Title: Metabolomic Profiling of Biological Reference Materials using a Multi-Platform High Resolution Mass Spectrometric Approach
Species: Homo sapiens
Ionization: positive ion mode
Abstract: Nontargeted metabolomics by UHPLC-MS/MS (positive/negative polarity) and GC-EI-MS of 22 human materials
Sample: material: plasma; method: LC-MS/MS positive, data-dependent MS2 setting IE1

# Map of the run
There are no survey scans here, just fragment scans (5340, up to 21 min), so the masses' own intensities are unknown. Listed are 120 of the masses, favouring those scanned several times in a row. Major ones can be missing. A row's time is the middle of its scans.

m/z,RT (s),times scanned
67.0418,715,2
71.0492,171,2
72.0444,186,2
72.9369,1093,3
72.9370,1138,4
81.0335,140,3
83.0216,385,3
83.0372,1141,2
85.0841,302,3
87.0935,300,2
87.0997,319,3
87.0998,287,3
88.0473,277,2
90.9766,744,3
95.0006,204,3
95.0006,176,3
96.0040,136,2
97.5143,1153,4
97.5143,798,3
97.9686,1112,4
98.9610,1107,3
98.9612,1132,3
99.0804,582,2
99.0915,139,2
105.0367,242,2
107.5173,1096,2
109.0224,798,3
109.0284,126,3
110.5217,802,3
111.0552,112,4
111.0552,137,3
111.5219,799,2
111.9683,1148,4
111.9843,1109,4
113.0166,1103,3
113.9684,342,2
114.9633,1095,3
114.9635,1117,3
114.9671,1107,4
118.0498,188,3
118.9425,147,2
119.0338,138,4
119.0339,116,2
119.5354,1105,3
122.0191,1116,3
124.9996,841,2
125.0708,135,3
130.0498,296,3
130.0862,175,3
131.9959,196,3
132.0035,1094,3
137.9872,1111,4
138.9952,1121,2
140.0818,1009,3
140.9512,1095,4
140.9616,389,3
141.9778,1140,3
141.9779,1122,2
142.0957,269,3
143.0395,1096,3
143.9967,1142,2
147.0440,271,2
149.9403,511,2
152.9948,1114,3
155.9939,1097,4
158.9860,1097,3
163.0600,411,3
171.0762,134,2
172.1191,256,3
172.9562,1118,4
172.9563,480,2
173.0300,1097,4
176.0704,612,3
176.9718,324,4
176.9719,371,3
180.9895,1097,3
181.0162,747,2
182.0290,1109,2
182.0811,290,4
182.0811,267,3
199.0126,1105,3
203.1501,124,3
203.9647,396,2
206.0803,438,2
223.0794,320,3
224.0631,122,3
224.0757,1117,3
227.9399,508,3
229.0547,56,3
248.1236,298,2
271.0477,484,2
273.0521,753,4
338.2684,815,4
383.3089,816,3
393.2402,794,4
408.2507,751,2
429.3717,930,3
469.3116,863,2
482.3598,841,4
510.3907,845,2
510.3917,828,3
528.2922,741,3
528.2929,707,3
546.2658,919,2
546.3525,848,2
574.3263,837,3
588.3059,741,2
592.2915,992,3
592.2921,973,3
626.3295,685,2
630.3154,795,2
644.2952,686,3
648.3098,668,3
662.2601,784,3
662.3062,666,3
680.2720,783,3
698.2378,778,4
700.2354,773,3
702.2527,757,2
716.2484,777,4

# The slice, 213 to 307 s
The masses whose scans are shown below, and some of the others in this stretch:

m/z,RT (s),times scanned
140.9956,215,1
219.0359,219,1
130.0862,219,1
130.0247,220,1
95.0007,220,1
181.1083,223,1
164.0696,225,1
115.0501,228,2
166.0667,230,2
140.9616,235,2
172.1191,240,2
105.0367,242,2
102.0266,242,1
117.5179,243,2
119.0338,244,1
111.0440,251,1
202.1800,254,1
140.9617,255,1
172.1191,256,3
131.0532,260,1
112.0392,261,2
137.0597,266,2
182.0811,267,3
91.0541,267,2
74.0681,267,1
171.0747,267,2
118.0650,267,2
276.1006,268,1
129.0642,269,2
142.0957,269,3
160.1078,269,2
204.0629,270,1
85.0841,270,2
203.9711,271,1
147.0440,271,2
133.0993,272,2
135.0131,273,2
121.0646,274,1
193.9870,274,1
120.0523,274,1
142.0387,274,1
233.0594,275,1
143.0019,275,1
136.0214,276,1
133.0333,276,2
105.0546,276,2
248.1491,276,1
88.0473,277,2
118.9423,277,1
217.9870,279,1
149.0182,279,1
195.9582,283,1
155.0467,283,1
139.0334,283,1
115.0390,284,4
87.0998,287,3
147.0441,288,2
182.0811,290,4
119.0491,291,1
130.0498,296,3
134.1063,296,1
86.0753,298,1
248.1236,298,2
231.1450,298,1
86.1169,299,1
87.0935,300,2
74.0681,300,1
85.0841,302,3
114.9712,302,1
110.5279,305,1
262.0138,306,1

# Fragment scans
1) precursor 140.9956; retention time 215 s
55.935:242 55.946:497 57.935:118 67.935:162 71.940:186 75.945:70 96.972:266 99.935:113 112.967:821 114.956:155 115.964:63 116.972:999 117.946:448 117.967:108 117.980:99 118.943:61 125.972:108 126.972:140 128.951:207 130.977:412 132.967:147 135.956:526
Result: Likely inorganic or metal-containing ion.

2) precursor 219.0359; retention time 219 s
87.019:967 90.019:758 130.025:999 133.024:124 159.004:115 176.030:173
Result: Assigned ions: 130.025 C3H4N3O3+, 90.019 C2H4NO3+, 87.019 C2H3N2O2+. C5H7N4O6+; most likely C5H6N4O6 as [M+H]+. No structure assigned. Likely class: Carboxylic acids and derivatives.
Possible structures for C5H6N4O6 [M+H]+ (probability): NC(=O)NC(=O)NC(=O)NC(=O)C(=O)O (in silico) 0.14 | not listed 0.86

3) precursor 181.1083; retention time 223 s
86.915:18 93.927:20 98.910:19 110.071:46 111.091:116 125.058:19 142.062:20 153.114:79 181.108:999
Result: Fragments: 153.114 C7H13N4+, 111.091 C6H11N2+, 110.071 C5H8N3+. Composition C8H13N4O+; not identified further.

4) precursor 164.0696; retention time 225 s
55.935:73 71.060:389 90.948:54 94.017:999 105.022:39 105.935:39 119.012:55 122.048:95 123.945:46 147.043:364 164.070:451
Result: Fragments: 147.043 C4H8ClN4+, 122.048 C3H9ClN3+, 71.060 C3H7N2+. C4H11ClN5+; most likely C4H10ClN5 as [M+H]+. No structure assigned. Likely class: Organonitrogen compounds.

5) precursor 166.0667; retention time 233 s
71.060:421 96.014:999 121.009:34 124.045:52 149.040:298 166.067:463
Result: Mass differences fit NH3 to 149.040. Formula: undetermined. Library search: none.

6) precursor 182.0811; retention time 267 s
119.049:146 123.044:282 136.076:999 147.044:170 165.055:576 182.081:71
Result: The precursor loses H3N (ammonia) to 165.055, CH2O2 (formic acid (or H2O + CO)) to 136.076. Marker ions: 136.076 tyrosine immonium. Neutral formula C9H11NO3 ([M+H]+); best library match Tyrosine, SMILES c1cc(CC(N)C(=O)O)ccc1O. (Carboxylic acids and derivatives)

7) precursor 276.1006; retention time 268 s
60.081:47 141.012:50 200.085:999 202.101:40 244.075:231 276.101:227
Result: Mass differences fit CH4O to 244.075. Ranked ion formulas (unconfirmed): C10H18N3O4S+, score 0.67. If right, neutral C10H17N3O4S, [M+H]+. If C10H18N3O4S+: peaks explained: 244.075 C9H14N3O3S+, 200.085 C8H14N3OS+, 141.012 C5H5N2OS+. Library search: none.

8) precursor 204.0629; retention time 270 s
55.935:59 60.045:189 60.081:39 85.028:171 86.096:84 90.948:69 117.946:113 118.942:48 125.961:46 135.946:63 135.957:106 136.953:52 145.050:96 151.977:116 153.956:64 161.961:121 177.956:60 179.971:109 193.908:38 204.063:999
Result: Appears at about the same time as scan 6, and together they fit one molecule, C9H11NO3, as [M+H]+ there and [M+Na]+ here. That would make the ion C9H11NNaO3+.

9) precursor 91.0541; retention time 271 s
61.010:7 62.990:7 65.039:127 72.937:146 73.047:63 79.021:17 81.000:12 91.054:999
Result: Best ion formula, uncertain: C7H7+.

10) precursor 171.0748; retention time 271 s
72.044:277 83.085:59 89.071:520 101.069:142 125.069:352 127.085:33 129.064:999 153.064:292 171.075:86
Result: Mass differences fit H2O to 153.064, C2H2O to 129.064, CH2O2 to 125.069. Small ions: 89.071 C3H9N2O+, 72.044 C3H6NO+. Formula: undetermined. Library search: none.

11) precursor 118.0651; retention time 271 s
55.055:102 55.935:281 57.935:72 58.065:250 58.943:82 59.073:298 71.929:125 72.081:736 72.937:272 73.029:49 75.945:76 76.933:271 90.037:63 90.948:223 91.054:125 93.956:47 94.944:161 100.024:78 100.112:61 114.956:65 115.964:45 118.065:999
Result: Mass differences fit HCN to 91.054. Composition C8H8N+; not identified further. A better scan would help confirm this.

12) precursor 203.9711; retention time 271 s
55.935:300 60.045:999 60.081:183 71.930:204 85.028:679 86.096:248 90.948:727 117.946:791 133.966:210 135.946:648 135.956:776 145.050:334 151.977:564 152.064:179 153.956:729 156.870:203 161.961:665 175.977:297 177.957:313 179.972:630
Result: Likely inorganic or metal-containing ion.

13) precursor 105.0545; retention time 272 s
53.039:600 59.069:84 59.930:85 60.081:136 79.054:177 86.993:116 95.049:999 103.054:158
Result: C4H9O3+; most likely C4H8O3 as [M+H]+. No structure assigned.

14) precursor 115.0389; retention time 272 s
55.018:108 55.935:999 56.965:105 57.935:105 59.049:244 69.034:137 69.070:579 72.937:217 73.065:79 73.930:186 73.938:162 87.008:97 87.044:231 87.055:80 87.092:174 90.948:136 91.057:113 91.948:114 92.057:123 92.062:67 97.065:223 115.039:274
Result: Mass differences fit CO to 87.044, CH2O2 to 69.034, C2H4O2 to 55.018. Assigned ions: 87.044 C4H7O2+, 69.034 C4H5O+, 59.049 C3H7O+. C5H7O3+; most likely C5H6O3 as [M+H]+. No structure assigned. Much of the strong signal is not assigned to this ion.

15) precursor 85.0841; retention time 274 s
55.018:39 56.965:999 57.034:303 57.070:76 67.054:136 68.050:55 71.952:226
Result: Composition C5H10N+; not identified further. The selected precursor is its M+1 isotope peak.

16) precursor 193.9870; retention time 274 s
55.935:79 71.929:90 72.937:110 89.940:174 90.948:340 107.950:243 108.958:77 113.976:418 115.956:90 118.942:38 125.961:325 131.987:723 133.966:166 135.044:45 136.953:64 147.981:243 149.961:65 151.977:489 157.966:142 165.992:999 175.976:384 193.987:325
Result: Likely inorganic or metal-containing ion.

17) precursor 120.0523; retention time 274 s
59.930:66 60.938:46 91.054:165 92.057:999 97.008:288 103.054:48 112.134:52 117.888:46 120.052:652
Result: Mass differences fit CO to 92.057. Composition C8H7O+; not identified further. The selected precursor is its M+1 isotope peak.

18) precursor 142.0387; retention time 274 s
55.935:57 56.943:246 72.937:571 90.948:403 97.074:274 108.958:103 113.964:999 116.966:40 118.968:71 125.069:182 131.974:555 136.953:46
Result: Likely inorganic or metal-containing ion.

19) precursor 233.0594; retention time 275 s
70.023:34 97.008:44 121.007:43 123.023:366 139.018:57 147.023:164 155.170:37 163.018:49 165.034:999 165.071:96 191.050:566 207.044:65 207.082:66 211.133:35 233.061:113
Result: Mass differences fit C2H2O to 191.050. Ranked ion formulas (unconfirmed): C16H9O2+, score 0.86. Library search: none.

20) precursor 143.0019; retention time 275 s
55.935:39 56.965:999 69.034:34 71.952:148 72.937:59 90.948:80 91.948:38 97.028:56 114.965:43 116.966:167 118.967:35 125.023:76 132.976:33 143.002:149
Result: Probably not a sample metabolite as such: calcium adduct ion, CaC4H7O3+.

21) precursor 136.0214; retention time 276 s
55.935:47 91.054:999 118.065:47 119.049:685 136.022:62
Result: Best ion formula, uncertain: C7H6NS+. Much of the strong signal is not assigned to this ion.

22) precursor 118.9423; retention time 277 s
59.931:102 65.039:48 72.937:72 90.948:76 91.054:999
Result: Likely inorganic or metal-containing ion.

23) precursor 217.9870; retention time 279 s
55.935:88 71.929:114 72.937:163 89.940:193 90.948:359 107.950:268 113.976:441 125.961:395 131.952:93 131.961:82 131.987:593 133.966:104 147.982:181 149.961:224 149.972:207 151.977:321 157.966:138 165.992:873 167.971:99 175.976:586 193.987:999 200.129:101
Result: Likely inorganic or metal-containing ion.

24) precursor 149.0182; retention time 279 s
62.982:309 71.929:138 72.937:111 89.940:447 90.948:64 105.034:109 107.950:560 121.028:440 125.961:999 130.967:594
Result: Comes out with scan 13, and the two masses fit one molecule, C4H8O3, as [M+H]+ there and [M+2Na-H]+ here. Without that clue: Likely inorganic or metal-containing ion.

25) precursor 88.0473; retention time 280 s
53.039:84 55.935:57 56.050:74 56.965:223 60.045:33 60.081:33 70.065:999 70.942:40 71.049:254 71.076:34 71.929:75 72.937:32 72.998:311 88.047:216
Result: Formula: undetermined. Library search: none.

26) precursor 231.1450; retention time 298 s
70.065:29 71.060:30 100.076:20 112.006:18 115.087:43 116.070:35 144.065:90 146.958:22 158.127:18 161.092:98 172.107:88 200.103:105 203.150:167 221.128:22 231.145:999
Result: Fragments: 203.150 C8H19N4O2+, 200.103 C8H14N3O3+, 161.092 C6H13N2O3+, 144.065 C6H10NO3+. C9H19N4O3+; most likely C9H18N4O3 as [M+H]+. No structure assigned. Likely class: Carboxylic acids and derivatives.
Possible structures for C9H18N4O3 [M+H]+ (probability): CN=C(NC)NCCCC(NC=O)C(=O)O (in silico) 0.16 | not listed 0.84

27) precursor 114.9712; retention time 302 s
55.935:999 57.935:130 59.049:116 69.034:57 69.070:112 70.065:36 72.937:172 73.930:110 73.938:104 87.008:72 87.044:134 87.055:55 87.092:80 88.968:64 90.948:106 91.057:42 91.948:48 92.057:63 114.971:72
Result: Likely inorganic or metal-containing ion.

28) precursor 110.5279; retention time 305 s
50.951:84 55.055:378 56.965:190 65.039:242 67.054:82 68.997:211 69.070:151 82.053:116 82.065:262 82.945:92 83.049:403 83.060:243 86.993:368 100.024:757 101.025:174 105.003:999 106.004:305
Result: Formula: undetermined. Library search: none.

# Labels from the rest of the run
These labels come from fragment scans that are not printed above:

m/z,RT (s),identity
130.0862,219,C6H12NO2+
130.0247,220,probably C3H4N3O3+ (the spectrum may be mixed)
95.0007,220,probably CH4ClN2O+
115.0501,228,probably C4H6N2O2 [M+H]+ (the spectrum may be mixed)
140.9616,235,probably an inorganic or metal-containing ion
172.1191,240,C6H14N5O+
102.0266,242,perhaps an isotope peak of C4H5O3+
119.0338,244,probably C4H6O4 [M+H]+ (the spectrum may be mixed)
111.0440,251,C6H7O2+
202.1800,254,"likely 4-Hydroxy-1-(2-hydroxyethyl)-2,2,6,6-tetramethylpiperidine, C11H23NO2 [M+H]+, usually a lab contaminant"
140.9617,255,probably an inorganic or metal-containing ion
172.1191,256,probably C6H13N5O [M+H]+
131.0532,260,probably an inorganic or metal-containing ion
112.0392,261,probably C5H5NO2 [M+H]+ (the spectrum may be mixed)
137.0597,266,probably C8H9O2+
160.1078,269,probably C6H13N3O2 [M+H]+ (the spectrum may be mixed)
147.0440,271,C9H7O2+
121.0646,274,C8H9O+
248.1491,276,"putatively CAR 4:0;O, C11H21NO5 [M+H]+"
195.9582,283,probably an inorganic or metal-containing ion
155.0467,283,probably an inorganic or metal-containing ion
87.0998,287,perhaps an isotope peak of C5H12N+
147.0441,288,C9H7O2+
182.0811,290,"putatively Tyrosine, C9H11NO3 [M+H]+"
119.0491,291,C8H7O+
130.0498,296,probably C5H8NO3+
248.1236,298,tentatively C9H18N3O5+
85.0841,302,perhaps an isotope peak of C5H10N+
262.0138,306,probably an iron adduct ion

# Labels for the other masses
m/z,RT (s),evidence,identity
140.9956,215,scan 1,probably an inorganic or metal-containing ion
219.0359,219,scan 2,probably C5H6N4O6 [M+H]+
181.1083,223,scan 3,C8H13N4O+
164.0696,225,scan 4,probably C4H10ClN5 [M+H]+
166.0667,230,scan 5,not assigned
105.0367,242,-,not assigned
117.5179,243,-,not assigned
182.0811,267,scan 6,"putatively Tyrosine, C9H11NO3 [M+H]+"
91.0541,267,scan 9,tentatively C7H7+
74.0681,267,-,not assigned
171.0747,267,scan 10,not assigned
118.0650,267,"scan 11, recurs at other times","probably C8H8N+ (perhaps background, or a peak's tail)"
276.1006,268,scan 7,not assigned
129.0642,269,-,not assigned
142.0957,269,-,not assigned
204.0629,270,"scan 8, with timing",probably [M+Na]+ of the molecule that gives 182.0811 (putatively Tyrosine)
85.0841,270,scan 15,perhaps an isotope peak of C5H10N+
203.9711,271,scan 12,probably an inorganic or metal-containing ion
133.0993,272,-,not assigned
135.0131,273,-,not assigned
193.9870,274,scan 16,probably an inorganic or metal-containing ion
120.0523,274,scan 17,perhaps an isotope peak of C8H7O+
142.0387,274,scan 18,probably an inorganic or metal-containing ion
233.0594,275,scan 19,not assigned
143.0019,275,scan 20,probably a calcium adduct ion
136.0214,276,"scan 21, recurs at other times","tentatively C7H6NS+ (the spectrum may be mixed) (perhaps background, or a peak's tail)"
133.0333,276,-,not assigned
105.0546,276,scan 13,probably C4H8O3 [M+H]+
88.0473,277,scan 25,not assigned
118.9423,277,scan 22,probably an inorganic or metal-containing ion
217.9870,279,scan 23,probably an inorganic or metal-containing ion
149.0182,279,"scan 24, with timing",probably [M+2Na-H]+ of the molecule that gives 105.0546 (C4H8O3)
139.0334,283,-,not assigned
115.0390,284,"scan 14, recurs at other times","probably C5H6O3 [M+H]+ (the spectrum may be mixed) (perhaps background, or a peak's tail)"
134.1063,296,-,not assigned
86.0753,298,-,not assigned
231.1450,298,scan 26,probably C9H18N4O3 [M+H]+
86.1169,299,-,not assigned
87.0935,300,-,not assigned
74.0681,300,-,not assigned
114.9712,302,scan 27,probably an inorganic or metal-containing ion
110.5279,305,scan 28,not assigned

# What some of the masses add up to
- At 267 s, 2 masses probably come from one molecule, putatively Tyrosine (C9H11NO3): 182.0811 [M+H]+ and 204.0629 [M+Na]+.
- At 276 s, 2 masses probably come from one molecule, C4H8O3: 105.0546 [M+H]+ and 149.0182 [M+2Na-H]+.